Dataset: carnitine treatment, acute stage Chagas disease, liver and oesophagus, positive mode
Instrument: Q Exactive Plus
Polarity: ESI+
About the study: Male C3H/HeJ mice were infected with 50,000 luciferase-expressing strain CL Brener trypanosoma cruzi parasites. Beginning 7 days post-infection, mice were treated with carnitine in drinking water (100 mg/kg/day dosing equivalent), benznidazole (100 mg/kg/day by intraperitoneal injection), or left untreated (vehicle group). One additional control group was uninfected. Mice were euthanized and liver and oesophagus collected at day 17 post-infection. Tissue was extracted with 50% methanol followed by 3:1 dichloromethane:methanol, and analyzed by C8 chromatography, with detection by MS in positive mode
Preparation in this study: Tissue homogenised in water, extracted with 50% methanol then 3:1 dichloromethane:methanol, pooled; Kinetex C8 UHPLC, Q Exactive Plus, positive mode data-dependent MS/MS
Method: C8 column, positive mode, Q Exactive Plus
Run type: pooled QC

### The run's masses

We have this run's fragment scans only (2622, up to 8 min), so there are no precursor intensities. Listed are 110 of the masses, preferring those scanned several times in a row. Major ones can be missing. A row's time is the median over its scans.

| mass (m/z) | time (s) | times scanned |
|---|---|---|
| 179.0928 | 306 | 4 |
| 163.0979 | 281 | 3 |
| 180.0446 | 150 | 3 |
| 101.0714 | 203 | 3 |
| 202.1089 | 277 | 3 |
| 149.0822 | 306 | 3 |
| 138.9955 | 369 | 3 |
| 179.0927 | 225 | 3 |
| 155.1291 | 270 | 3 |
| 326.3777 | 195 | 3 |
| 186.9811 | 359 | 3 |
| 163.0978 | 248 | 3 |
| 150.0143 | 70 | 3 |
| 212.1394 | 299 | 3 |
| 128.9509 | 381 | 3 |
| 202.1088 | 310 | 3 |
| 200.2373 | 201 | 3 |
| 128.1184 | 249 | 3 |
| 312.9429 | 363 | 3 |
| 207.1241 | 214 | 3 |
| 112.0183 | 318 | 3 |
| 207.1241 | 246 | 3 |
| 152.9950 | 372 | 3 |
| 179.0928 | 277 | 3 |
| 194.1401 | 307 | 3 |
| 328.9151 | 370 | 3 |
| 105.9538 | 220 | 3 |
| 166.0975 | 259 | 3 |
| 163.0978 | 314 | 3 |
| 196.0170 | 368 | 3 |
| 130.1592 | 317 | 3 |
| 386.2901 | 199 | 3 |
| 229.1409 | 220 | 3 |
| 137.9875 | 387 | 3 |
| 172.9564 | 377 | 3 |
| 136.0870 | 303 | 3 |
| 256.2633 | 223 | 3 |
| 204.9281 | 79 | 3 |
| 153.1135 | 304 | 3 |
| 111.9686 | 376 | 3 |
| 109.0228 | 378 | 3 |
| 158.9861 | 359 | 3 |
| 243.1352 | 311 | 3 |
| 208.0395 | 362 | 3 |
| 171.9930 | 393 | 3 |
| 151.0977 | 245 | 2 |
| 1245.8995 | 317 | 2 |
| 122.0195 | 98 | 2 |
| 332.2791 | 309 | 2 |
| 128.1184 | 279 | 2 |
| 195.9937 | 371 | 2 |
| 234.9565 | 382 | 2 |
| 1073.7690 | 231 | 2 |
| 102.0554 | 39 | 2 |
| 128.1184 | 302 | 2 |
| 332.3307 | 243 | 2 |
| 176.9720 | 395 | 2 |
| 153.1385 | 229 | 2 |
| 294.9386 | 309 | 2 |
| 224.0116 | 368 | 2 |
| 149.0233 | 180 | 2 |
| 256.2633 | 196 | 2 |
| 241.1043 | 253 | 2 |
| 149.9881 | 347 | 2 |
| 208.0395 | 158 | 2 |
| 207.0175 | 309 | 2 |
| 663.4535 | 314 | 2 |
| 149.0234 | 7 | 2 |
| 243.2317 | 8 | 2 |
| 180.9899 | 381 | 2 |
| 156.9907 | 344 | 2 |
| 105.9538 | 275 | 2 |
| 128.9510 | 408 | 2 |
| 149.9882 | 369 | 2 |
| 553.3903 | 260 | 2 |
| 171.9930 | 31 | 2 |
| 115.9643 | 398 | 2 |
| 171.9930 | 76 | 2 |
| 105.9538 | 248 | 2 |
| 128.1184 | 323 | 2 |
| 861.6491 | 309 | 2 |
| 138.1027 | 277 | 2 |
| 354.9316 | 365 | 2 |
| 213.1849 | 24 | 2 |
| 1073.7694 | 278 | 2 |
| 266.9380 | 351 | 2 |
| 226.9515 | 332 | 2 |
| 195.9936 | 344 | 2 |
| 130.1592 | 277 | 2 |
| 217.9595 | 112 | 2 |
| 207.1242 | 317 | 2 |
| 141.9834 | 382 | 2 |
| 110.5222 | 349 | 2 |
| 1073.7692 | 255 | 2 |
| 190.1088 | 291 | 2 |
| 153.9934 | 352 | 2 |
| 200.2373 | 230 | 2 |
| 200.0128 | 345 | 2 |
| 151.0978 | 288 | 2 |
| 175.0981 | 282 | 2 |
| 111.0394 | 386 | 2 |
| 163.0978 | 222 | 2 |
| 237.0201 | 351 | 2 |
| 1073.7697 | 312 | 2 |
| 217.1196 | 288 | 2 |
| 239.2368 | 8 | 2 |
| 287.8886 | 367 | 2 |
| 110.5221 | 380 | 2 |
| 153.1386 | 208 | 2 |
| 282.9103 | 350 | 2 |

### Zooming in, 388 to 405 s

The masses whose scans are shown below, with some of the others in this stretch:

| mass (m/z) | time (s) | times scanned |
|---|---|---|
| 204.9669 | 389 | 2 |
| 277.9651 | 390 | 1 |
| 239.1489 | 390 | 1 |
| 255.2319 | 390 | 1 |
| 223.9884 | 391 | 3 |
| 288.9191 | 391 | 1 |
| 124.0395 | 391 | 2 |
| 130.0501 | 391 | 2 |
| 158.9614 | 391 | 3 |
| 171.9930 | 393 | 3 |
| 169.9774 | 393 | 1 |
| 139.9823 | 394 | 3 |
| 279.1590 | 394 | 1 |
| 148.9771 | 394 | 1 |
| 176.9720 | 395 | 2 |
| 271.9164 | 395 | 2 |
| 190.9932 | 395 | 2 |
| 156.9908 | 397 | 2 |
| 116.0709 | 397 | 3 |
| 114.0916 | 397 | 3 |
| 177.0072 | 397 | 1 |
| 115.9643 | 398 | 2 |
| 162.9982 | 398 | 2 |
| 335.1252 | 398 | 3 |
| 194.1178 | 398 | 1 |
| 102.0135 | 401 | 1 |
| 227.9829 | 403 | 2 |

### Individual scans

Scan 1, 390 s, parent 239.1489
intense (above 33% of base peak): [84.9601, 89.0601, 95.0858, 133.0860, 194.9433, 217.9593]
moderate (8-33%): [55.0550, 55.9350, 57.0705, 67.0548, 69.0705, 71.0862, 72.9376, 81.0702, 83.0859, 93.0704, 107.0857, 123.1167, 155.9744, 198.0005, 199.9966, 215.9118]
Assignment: Peaks explained: 133.0860 C6H13O3+, 95.0858 C7H11+, 89.0601 C4H9O2+, 81.0702 C6H9+. Ion formula probably C10H23O6+.
Chance of each structure for C10H22O6 [M+H]+:
pentaethylene glycol, OCCOCCOCCOCCOCCO, p=14%
something else, p=86%

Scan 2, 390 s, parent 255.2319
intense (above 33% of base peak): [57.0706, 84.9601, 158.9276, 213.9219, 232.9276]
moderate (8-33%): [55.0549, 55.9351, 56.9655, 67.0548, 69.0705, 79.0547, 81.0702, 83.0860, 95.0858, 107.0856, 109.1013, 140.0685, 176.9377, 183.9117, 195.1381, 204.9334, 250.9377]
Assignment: Composition C16H31O2+; not identified further. Much of the strong signal is not assigned to this ion.

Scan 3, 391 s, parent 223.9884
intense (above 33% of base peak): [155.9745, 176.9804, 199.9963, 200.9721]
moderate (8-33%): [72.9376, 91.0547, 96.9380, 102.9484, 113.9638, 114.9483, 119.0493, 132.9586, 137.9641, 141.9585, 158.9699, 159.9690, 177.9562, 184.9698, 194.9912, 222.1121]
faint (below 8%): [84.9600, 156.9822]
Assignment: Reads as inorganic or metal-containing ion. This scan alone may not settle the call.

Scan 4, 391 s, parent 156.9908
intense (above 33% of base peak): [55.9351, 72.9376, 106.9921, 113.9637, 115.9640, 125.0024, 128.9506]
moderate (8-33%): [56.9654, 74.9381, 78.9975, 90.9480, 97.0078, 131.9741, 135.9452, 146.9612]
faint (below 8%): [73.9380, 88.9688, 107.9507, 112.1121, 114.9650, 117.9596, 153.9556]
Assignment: Reads as inorganic or metal-containing ion.

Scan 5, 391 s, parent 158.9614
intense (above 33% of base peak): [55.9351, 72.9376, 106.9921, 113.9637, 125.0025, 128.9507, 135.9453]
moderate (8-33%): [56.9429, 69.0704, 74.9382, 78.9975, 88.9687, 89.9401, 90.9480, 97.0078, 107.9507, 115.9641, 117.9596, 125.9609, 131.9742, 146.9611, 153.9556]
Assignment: Reads as salt cluster ion.

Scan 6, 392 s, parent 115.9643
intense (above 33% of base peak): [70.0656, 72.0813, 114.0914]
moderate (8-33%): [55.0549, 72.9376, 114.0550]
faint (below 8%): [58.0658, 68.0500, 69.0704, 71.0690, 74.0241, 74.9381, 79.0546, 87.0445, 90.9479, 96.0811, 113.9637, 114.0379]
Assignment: No formula scored well. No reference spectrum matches.

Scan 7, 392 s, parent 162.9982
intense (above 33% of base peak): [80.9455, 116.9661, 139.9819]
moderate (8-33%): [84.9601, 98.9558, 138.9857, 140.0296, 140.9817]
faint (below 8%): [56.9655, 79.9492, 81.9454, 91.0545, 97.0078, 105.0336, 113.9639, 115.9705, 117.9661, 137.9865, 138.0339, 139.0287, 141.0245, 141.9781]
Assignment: Reads as inorganic or metal-containing ion.

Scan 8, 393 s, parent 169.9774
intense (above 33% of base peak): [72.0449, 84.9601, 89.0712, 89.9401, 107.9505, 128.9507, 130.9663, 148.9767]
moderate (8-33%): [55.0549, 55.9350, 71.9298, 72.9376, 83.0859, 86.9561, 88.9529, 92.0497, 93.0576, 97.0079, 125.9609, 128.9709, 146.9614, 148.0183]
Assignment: Reads as inorganic or metal-containing ion.

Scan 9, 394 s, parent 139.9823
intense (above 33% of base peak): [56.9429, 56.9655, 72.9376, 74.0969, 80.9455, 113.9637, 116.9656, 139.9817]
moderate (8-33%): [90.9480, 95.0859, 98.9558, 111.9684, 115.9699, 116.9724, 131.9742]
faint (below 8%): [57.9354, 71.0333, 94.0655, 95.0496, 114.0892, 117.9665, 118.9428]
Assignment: Reads as inorganic or metal-containing ion.

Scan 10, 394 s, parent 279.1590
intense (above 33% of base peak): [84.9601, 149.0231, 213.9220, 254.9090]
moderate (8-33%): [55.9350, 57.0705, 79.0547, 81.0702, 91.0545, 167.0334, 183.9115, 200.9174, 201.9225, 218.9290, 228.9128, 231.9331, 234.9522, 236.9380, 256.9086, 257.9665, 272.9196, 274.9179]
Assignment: Peaks explained: 167.0334 C8H7O4+, 149.0231 C8H5O3+, 91.0545 C7H7+, 81.0702 C6H9+, 79.0547 C6H7+, 57.0705 C4H9+. Likely formula C16H22O4 ([M+H]+, ion C16H23O4+). Much of the strong signal is not assigned to this ion.

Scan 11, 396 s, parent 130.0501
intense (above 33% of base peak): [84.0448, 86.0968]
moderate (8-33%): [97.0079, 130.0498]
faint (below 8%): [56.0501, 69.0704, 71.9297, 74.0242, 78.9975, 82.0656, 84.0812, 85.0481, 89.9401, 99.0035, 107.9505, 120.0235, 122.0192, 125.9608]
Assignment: Mass differences fit CH2O2 to 84.0448. Composition C5H8NO3+; not identified further. Much of the strong signal is not assigned to this ion.

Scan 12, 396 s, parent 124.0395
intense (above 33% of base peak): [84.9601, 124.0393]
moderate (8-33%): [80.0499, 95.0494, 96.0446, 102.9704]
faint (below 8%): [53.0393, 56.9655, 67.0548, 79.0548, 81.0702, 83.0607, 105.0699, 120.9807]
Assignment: Mass differences fit CO to 96.0446, CO2 to 80.0499. Fragment formulas: 96.0446 C5H6NO+, 80.0499 C5H6N+. Composition C6H6NO2+; not identified further.

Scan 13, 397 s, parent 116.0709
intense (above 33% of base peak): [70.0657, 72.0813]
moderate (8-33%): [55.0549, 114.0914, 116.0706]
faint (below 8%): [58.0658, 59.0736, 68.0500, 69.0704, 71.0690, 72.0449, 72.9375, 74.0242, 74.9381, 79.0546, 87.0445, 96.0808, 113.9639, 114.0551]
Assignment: Mass differences fit CO2 to 72.0813, CH2O2 to 70.0657. [M+H]+ of C5H9NO2; best candidate, uncertain: Proline, O=C(O)C1CCCN1.
Chance of each structure for C5H9NO2 [M+H]+:
Proline, O=C(O)C1CCCN1, p=68%
2-imino-3-methylbutanoic acid, CC(C)C(=N)C(=O)O, p=4%
2-(prop-1-enylamino)acetic acid, CC=CNCC(=O)O, p=3%
something else, p=25%

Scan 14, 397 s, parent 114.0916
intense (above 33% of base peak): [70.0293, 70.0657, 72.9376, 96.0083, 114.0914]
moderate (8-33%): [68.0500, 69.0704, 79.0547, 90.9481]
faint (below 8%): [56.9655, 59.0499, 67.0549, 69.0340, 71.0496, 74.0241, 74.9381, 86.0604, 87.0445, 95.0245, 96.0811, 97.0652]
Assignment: Mass differences fit CH3NO to 69.0704, C2H6O to 68.0500. Assigned ions: 70.0657 C4H8N+, 70.0293 C3H4NO+, 69.0704 C5H9+, 68.0500 C4H6N+. Likely formula C6H11NO ([M+H]+, ion C6H12NO+).
Chance of each structure:
Caprolactam, OC1=NCCCCC1 as [M+H]+, p=13%
Aminocaproic acid, NCCCCCC(=O)O as [M+H-H2O]+, p=4%
something else, p=83%

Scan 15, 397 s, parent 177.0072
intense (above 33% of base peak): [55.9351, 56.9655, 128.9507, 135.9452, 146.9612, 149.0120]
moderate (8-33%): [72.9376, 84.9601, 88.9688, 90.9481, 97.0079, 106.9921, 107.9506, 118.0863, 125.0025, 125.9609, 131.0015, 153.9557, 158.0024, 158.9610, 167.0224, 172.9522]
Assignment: Likely iron adduct ion: FeC2H9N4O2+.

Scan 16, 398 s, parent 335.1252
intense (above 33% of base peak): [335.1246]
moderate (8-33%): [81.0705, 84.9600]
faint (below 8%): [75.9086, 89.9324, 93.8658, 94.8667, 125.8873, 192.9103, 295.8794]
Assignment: Ion formula probably C19H20NaO4+. This scan alone may not settle the call.

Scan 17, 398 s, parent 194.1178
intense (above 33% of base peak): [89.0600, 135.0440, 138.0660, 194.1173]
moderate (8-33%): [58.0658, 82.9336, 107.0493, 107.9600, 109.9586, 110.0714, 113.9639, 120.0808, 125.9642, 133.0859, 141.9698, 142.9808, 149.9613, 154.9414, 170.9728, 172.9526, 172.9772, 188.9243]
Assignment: Mass differences fit C3H9N to 135.0440. Composition C11H16NO2+; not identified further. This scan alone may not settle the call.

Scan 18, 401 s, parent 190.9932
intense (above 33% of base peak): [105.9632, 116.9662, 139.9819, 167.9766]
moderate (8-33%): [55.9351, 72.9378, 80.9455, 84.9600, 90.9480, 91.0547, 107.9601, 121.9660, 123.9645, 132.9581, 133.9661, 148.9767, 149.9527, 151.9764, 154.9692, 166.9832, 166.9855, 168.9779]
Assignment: Reads as inorganic or metal-containing ion.

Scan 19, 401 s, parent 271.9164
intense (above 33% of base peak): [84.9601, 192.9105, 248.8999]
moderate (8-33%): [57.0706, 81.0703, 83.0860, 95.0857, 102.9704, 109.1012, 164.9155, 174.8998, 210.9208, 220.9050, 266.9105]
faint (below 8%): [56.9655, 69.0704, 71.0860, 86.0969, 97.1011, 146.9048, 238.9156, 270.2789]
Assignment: Reads as inorganic or metal-containing ion.

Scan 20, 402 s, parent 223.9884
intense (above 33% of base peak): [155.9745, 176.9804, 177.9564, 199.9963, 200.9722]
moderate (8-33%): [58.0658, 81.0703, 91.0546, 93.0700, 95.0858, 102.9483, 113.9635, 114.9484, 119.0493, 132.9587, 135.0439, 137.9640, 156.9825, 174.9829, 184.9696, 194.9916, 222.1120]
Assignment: Reads as inorganic or metal-containing ion. This scan alone may not settle the call.

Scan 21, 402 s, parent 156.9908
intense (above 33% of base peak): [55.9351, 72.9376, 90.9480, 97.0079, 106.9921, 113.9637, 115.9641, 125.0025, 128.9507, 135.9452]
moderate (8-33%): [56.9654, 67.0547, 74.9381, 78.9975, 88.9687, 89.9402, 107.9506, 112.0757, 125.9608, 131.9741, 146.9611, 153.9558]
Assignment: Reads as inorganic or metal-containing ion.

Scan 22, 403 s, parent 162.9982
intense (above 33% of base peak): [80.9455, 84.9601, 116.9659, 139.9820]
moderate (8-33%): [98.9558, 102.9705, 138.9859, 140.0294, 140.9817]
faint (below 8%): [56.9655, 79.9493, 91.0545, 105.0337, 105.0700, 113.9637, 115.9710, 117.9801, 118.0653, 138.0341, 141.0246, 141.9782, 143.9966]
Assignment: Reads as inorganic or metal-containing ion.

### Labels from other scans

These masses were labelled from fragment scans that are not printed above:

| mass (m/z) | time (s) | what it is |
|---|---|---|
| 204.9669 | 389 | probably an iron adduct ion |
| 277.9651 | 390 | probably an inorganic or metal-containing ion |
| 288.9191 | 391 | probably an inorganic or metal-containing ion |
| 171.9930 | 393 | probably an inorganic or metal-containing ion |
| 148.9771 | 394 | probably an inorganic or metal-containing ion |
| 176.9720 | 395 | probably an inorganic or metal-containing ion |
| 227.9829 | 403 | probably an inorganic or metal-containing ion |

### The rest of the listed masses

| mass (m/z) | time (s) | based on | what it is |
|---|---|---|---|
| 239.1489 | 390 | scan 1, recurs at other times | tentatively C10H23O6+ (perhaps background, or a peak's tail) |
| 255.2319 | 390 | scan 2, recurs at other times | probably C16H31O2+ (the spectrum may be mixed) (perhaps background, or a peak's tail) |
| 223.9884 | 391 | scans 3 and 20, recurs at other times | probably an inorganic or metal-containing ion (perhaps background, or a peak's tail) |
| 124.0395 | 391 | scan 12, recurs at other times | probably C6H6NO2+ (perhaps background, or a peak's tail) |
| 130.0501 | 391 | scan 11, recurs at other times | probably C5H8NO3+ (the spectrum may be mixed) (perhaps background, or a peak's tail) |
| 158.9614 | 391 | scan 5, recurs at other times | probably a salt cluster ion (perhaps background, or a peak's tail) |
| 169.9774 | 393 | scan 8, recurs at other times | probably an inorganic or metal-containing ion (perhaps background, or a peak's tail) |
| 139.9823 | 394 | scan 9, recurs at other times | probably an inorganic or metal-containing ion (perhaps background, or a peak's tail) |
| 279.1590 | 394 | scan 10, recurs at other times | probably C16H22O4 [M+H]+ (the spectrum may be mixed) (perhaps background, or a peak's tail) |
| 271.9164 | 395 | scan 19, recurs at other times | probably an inorganic or metal-containing ion (perhaps background, or a peak's tail) |
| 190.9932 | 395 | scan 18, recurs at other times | probably an inorganic or metal-containing ion (perhaps background, or a peak's tail) |
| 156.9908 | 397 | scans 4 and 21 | probably an inorganic or metal-containing ion |
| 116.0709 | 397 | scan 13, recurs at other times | tentatively Proline, C5H9NO2 [M+H]+ (perhaps background, or a peak's tail) |
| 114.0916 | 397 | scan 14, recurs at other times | probably C6H11NO [M+H]+ (perhaps background, or a peak's tail) |
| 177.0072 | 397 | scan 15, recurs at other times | probably an iron adduct ion (perhaps background, or a peak's tail) |
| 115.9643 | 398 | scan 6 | unknown |
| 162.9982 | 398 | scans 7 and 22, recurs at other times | probably an inorganic or metal-containing ion (perhaps background, or a peak's tail) |
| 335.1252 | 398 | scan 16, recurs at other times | tentatively C19H20NaO4+ (perhaps background, or a peak's tail) |
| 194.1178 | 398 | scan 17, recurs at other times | probably C11H16NO2+ (perhaps background, or a peak's tail) |
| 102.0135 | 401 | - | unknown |